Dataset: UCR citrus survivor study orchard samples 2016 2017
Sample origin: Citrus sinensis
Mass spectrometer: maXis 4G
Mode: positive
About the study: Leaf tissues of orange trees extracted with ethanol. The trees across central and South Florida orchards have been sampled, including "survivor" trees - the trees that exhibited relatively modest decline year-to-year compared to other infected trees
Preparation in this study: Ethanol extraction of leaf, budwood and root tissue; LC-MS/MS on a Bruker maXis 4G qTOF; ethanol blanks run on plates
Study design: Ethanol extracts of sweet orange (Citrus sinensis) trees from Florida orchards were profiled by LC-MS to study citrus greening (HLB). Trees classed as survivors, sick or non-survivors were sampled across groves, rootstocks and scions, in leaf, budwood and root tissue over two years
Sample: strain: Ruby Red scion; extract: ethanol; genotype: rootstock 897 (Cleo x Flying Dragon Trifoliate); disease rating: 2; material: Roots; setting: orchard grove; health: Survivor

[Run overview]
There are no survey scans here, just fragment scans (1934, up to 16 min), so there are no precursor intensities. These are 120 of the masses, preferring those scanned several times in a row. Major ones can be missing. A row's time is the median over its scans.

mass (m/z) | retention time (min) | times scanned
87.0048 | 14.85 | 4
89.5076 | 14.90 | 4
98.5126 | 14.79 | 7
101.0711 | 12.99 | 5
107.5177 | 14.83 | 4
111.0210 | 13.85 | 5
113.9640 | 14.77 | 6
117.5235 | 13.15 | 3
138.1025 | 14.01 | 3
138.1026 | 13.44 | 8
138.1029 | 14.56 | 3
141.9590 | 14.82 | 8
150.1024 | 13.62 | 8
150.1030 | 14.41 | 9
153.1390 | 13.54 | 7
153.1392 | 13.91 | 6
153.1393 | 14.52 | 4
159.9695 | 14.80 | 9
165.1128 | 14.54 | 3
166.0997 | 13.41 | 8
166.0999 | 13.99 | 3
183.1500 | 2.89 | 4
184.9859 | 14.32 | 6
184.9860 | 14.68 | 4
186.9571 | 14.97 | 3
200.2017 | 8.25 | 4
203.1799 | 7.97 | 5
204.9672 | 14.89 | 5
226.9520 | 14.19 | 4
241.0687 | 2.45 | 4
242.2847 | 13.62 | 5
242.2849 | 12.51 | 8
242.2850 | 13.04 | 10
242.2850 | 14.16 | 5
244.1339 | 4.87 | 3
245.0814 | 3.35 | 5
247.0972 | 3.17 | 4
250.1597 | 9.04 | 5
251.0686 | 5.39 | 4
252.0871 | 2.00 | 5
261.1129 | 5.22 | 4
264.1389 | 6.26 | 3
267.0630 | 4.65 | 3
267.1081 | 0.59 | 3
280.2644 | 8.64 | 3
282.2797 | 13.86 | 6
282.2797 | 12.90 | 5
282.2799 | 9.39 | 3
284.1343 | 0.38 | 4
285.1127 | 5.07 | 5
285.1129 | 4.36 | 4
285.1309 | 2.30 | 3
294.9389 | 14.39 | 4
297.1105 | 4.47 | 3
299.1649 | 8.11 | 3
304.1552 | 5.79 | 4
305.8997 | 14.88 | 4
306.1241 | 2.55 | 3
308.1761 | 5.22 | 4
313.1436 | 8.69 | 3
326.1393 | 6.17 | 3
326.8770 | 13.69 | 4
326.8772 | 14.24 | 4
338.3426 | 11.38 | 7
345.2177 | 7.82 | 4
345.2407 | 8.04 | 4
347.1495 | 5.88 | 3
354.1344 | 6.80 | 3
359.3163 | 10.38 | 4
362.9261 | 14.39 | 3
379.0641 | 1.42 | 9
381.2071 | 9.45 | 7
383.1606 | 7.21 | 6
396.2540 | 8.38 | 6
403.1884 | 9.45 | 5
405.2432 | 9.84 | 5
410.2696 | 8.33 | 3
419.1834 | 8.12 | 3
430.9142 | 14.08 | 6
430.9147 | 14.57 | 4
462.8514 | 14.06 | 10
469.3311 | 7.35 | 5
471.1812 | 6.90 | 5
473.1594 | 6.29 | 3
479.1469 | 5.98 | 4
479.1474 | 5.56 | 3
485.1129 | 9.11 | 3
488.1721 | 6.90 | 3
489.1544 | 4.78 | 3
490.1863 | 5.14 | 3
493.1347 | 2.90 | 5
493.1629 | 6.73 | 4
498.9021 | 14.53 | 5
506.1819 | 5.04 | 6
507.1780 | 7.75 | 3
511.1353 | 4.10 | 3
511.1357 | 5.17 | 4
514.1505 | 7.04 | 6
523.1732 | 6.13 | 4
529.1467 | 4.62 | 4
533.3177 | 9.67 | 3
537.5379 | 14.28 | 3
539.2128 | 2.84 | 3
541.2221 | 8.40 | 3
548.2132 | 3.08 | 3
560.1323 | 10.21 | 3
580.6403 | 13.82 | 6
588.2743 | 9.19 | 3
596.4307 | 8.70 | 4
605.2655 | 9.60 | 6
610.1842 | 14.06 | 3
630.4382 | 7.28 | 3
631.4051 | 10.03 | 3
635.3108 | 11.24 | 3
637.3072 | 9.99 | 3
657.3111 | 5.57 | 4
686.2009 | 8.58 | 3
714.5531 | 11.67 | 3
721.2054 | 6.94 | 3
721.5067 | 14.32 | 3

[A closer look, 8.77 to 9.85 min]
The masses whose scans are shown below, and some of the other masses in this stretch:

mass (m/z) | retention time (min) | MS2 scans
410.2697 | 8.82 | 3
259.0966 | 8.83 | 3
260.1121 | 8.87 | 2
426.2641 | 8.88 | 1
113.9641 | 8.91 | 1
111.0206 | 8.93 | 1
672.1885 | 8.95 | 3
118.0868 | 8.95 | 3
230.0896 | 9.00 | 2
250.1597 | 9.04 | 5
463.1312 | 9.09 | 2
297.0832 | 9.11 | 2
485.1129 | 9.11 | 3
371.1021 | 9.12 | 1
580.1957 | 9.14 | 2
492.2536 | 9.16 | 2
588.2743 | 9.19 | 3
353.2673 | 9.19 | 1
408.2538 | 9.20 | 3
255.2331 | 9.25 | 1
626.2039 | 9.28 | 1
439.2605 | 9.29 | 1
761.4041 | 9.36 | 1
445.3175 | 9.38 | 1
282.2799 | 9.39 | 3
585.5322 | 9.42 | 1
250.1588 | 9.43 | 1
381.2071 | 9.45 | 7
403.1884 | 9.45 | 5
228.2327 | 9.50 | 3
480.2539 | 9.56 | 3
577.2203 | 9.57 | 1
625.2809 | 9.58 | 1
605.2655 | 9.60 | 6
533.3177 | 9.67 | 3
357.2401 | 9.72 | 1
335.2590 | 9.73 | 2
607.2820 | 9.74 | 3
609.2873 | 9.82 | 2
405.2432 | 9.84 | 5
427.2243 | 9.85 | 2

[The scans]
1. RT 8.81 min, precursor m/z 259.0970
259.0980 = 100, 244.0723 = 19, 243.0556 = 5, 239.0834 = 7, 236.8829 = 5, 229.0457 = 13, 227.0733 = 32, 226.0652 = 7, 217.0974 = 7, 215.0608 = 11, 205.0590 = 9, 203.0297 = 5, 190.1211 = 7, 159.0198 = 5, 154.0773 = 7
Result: The ion is C15H15O4+.

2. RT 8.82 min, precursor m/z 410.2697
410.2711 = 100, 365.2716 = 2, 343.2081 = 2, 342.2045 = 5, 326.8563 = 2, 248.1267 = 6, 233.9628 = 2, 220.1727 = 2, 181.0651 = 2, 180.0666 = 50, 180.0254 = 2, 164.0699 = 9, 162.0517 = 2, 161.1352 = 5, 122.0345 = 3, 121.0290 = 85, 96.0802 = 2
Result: Ion formula probably C26H36NO3+. A better scan would help confirm this. Confidence 0.79.
Fragment ions:
410.2711 C26H36NO3+ (precursor)
342.2045 C21H28NO3+ loss of C5H8
248.1267 C14H18NO3+ loss of C12H18
180.0666 C9H10NO3+
164.0699 C9H10NO2+
121.0290 C7H5O2+

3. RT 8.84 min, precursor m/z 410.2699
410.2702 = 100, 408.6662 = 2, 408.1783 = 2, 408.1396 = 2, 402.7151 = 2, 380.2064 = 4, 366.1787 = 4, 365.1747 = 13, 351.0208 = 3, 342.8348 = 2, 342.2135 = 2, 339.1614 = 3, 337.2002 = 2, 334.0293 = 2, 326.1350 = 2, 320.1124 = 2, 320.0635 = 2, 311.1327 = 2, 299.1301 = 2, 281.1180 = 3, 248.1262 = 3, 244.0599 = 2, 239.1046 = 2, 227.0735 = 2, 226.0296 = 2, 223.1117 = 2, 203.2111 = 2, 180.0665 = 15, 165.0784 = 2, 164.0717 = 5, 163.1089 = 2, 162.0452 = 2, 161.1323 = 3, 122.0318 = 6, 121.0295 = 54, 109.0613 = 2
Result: Ion formula probably C26H36NO3+. A better scan would help confirm this. Confidence 0.79.
Fragment ions:
410.2702 C26H36NO3+ (precursor)
281.1180 C18H17O3+ loss of C8H19N
180.0665 C9H10NO3+
164.0717 C9H10NO2+
161.1323 C12H17+
121.0295 C7H5O2+

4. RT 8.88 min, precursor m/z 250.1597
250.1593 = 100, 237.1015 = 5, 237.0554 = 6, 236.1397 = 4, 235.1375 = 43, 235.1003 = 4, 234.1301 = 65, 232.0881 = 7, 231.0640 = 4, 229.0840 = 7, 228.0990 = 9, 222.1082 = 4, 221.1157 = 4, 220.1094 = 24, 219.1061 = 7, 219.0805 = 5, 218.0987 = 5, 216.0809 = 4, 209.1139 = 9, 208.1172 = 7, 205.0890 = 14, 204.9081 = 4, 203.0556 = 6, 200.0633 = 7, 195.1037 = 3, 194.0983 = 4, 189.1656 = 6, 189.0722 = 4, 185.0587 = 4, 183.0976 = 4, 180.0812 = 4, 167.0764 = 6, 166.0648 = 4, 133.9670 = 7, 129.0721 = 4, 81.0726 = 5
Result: Ion formula probably C18H20N+. Confidence 0.63.
Fragment ions:
250.1593 C18H20N+ (precursor)
234.1301 C17H16N+ loss of CH4
194.0983 C14H12N+ loss of C4H8
180.0812 C13H10N+ loss of C5H10
166.0648 C12H8N+ loss of C6H12

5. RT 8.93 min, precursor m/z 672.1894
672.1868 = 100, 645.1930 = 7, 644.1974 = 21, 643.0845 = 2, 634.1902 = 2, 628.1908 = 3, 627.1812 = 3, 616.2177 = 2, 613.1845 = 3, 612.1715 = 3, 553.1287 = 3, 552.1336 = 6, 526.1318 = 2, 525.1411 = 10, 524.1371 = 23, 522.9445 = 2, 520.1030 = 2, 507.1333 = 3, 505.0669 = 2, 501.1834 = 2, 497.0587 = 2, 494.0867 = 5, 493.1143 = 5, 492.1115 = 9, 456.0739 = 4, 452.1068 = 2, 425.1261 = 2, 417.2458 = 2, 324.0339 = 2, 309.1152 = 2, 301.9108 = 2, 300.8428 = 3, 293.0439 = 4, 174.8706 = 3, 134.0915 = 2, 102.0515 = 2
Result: Losses from the precursor: CO to 644.1974, C2H4O2 to 612.1715.

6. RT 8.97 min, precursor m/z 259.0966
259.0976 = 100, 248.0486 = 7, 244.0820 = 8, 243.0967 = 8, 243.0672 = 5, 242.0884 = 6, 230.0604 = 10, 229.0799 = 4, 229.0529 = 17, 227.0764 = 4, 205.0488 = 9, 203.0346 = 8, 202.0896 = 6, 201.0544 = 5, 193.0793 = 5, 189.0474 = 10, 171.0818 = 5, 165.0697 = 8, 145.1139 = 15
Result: Likely formula C15H14O4 ([M+H]+, ion C15H15O4+).

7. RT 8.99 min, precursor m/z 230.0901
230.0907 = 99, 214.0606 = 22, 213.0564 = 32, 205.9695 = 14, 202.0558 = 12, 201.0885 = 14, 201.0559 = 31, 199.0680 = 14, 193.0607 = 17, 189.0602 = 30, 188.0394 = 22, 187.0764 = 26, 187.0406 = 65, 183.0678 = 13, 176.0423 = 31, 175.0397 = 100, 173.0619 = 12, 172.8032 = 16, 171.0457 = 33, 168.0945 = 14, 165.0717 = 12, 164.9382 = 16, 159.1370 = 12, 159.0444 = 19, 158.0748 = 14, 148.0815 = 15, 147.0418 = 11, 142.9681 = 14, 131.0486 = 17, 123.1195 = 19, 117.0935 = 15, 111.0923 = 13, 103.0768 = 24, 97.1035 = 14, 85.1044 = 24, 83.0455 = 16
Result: Ion formula probably C14H13O3+. What was isolated is the M+1 isotope of that ion.

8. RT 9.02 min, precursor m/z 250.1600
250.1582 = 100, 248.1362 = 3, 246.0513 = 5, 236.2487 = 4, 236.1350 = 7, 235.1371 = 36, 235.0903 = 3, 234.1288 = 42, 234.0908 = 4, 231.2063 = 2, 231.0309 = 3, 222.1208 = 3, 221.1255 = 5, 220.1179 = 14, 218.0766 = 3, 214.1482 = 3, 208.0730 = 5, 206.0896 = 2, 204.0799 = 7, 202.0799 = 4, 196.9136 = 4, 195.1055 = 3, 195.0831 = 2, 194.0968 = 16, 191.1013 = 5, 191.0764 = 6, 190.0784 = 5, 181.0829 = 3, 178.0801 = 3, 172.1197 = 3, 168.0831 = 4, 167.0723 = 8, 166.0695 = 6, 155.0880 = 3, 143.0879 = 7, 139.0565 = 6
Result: Likely formula C18H19N ([M+H]+, ion C18H20N+). Confidence 0.80.
Fragment ions:
250.1582 C18H20N+ (precursor)
234.1288 C17H16N+ loss of CH4
194.0968 C14H12N+ loss of C4H8

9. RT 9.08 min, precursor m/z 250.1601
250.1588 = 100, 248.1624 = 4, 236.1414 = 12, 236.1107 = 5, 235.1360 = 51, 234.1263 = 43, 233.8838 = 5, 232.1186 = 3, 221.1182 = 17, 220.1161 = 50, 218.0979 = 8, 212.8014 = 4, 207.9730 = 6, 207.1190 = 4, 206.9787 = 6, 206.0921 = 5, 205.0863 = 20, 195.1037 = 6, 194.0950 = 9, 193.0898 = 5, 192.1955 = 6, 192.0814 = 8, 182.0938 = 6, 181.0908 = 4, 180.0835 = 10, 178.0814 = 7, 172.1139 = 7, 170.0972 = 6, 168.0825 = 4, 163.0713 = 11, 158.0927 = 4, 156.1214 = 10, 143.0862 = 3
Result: The ion is C18H20N+. A better scan would help confirm this.

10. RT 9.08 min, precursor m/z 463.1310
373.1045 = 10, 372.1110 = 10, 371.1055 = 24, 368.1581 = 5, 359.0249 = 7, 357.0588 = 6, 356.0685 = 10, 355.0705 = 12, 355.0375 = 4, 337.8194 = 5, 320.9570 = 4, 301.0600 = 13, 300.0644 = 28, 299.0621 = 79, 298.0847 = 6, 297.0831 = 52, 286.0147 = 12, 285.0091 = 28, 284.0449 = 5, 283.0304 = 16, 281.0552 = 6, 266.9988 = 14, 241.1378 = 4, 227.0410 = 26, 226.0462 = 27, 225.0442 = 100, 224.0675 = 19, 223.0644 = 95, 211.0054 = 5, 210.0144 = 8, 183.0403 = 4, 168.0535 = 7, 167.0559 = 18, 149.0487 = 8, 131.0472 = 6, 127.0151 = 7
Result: Reads as siloxane background ion. Confidence 0.92.

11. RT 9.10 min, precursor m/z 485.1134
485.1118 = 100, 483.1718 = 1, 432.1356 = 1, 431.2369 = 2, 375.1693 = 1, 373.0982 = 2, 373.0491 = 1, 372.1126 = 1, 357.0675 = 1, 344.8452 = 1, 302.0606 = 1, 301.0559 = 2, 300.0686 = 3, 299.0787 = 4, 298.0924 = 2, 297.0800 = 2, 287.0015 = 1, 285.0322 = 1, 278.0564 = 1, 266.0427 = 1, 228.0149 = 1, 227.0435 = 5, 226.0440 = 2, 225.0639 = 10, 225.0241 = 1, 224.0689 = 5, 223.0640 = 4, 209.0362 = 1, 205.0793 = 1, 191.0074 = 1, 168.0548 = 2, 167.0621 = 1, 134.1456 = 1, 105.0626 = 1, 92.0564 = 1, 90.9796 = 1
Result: Ion formula probably C23H21F3N2NaO3S+. Another ion of the same compound would help confirm this. Confidence 0.89.

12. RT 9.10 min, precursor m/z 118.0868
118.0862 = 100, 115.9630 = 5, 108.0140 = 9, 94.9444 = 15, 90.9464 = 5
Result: Ion formula probably C5H12NO2+.

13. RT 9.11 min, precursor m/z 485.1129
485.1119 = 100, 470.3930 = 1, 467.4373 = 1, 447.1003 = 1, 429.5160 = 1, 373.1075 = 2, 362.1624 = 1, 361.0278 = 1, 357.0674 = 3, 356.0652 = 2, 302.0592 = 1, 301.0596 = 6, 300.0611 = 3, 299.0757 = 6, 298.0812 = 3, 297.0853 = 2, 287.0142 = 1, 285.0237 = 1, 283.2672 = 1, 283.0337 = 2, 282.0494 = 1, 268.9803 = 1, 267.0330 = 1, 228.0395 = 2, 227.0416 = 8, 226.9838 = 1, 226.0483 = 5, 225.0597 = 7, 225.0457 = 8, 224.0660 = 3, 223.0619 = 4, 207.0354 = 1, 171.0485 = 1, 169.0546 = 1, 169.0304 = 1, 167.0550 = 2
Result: Reads as siloxane background ion. Confidence 0.63.

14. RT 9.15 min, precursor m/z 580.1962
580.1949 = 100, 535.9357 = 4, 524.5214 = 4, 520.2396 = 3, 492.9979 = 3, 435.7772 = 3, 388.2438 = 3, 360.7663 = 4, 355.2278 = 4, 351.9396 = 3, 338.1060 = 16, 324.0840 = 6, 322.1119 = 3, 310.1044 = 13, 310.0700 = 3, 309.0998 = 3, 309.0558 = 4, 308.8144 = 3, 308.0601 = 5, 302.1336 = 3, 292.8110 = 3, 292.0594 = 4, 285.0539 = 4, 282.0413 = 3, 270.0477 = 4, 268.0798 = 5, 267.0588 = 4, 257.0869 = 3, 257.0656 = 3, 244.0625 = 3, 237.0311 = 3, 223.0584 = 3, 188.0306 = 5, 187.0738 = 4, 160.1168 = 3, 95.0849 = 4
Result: Ion formula probably C34H30NO8+. A better scan would help confirm this.

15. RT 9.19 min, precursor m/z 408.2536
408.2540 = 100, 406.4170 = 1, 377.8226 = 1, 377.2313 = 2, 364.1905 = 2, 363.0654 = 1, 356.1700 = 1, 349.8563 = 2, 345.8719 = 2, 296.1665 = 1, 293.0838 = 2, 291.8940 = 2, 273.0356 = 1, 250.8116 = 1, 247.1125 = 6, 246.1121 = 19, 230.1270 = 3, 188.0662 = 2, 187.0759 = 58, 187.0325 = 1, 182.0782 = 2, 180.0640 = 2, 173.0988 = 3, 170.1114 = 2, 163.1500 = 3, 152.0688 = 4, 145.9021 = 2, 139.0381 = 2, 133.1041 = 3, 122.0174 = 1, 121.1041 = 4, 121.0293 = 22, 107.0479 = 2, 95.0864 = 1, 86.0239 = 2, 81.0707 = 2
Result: Ion formula probably C26H34NO3+. A better scan would help confirm this. Confidence 0.80.
Fragment ions:
408.2540 C26H34NO3+ (precursor)
246.1121 C14H16NO3+ loss of C12H18
187.0759 C12H11O2+
163.1500 C12H19+
121.0293 C7H5O2+
81.0707 C6H9+

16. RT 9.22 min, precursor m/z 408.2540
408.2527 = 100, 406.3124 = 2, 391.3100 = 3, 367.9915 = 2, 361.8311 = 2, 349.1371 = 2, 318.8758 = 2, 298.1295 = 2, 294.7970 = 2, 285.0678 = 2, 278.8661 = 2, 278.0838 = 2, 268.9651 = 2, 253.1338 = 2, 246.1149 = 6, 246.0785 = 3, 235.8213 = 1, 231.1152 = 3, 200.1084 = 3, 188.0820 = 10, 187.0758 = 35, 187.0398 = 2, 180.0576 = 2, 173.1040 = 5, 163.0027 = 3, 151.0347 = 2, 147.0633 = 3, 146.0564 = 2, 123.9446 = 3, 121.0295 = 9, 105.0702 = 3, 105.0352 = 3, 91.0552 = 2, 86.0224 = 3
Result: Ion formula probably C26H34NO3+. A better scan would help confirm this. Confidence 0.80.
Fragment ions:
408.2527 C26H34NO3+ (precursor)
246.1149 C14H16NO3+ loss of C12H18
200.1084 C13H14NO+
187.0758 C12H11O2+
187.0398 C11H7O3+
121.0295 C7H5O2+
105.0702 C8H9+
105.0352 C7H5O+
91.0552 C7H7+

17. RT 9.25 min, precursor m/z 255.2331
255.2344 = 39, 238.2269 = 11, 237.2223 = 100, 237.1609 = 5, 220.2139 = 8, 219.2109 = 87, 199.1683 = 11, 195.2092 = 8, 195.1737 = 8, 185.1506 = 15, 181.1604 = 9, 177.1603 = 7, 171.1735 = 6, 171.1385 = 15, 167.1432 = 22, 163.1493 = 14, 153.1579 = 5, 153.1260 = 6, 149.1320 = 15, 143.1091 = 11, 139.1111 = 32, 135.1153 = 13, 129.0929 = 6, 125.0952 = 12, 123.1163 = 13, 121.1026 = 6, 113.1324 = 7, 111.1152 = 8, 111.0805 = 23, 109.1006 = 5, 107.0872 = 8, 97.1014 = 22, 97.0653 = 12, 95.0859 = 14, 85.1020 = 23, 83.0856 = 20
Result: The ion is C16H31O2+. Confidence 1.00.
Fragment ions:
255.2344 C16H31O2+ (precursor)
237.2223 C16H29O+ loss of H2O
219.2109 C16H27+ loss of 2 H2O
199.1683 C12H23O2+ loss of C4H8
195.1737 C13H23O+ loss of C3H8O
181.1604 C12H21O+ loss of C4H10O
171.1735 C11H23O+ loss of C5H8O
171.1385 C10H19O2+ loss of C6H12
167.1432 C11H19O+ loss of C5H12O
139.1111 C9H15O+ loss of C7H16O
125.0952 C8H13O+ loss of C8H18O
123.1163 C9H15+ loss of C7H16O2
121.1026 C9H13+
113.1324 C8H17+ loss of C8H14O2
111.0805 C7H11O+ loss of C9H20O
109.1006 C8H13+ loss of C8H18O2
107.0872 C8H11+
97.1014 C7H13+ loss of C9H18O2
97.0653 C6H9O+ loss of C10H22O
95.0859 C7H11+ loss of C9H20O2
85.1020 C6H13+ loss of C10H18O2
83.0856 C6H11+ loss of C10H20O2

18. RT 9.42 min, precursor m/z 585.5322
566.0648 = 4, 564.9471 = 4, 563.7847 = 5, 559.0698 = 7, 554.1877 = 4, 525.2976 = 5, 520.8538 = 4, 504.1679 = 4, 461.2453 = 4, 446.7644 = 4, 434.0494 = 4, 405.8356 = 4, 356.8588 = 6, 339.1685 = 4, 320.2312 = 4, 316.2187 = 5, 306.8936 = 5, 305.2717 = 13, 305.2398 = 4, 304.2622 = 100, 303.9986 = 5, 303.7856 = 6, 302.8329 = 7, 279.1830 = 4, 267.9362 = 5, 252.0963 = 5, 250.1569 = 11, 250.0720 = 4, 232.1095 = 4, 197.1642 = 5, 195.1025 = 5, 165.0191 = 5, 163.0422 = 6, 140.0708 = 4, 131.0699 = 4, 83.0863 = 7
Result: The ion is C36H70N2NaO2+. Another ion of the same compound would help confirm this. Confidence 0.95.
Fragment ions:
140.0708 C7H10NO2+
83.0863 C6H11+

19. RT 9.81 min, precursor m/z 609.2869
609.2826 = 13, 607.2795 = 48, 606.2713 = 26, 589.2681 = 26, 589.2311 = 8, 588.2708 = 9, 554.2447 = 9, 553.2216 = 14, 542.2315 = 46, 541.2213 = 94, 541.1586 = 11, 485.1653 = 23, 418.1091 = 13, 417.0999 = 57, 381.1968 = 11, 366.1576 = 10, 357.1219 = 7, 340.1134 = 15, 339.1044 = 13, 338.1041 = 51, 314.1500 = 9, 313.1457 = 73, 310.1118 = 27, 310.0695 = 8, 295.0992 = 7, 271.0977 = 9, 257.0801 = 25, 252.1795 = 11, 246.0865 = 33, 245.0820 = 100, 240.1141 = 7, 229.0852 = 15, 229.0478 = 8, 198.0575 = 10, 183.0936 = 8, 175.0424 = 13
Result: Ion formula probably C37H39N2O6+. What was isolated is the M+2 isotope of that ion. Confidence 0.63.

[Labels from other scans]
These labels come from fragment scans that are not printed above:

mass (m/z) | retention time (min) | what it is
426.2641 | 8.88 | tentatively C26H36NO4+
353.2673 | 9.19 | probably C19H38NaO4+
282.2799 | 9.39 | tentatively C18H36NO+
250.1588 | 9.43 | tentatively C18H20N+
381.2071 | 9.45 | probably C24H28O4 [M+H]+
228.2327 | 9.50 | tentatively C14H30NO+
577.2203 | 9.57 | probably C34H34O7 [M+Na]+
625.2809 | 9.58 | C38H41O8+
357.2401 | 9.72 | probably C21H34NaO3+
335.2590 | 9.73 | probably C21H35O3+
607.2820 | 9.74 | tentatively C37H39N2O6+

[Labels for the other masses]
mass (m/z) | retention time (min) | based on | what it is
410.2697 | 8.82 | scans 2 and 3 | tentatively C26H36NO3+
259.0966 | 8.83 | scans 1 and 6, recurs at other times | probably C15H14O4 [M+H]+ (perhaps background, or a peak's tail)
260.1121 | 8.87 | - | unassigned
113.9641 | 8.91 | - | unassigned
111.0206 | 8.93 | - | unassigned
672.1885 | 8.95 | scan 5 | unassigned
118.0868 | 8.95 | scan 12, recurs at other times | tentatively C5H12NO2+ (perhaps background, or a peak's tail)
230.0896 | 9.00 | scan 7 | perhaps an isotope peak of C14H13O3+
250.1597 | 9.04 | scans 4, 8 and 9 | probably C18H19N [M+H]+
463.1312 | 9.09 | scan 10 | probably a siloxane background ion
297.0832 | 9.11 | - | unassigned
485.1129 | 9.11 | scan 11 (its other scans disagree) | tentatively C23H21F3N2NaO3S+
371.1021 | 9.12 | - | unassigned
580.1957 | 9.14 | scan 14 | tentatively C34H30NO8+
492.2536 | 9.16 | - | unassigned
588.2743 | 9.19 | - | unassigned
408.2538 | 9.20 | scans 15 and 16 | tentatively C26H34NO3+
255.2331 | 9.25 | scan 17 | C16H31O2+
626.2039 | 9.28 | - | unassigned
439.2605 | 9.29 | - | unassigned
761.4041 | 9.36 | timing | probably [2M+H]+ of the molecule that gives 381.2071 (C24H28O4)
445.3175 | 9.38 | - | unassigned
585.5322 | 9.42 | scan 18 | probably C36H70N2NaO2+
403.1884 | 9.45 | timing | probably [M+Na]+ of the molecule that gives 381.2071 (C24H28O4)
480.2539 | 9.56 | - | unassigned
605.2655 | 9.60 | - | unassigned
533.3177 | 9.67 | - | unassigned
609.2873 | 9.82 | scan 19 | perhaps an isotope peak of C37H39N2O6+
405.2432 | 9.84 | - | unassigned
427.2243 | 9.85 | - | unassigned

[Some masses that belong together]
- At 9.45 min, 3 masses probably come from one molecule, C24H28O4: 381.2071 [M+H]+, 403.1884 [M+Na]+ and 761.4041 [2M+H]+.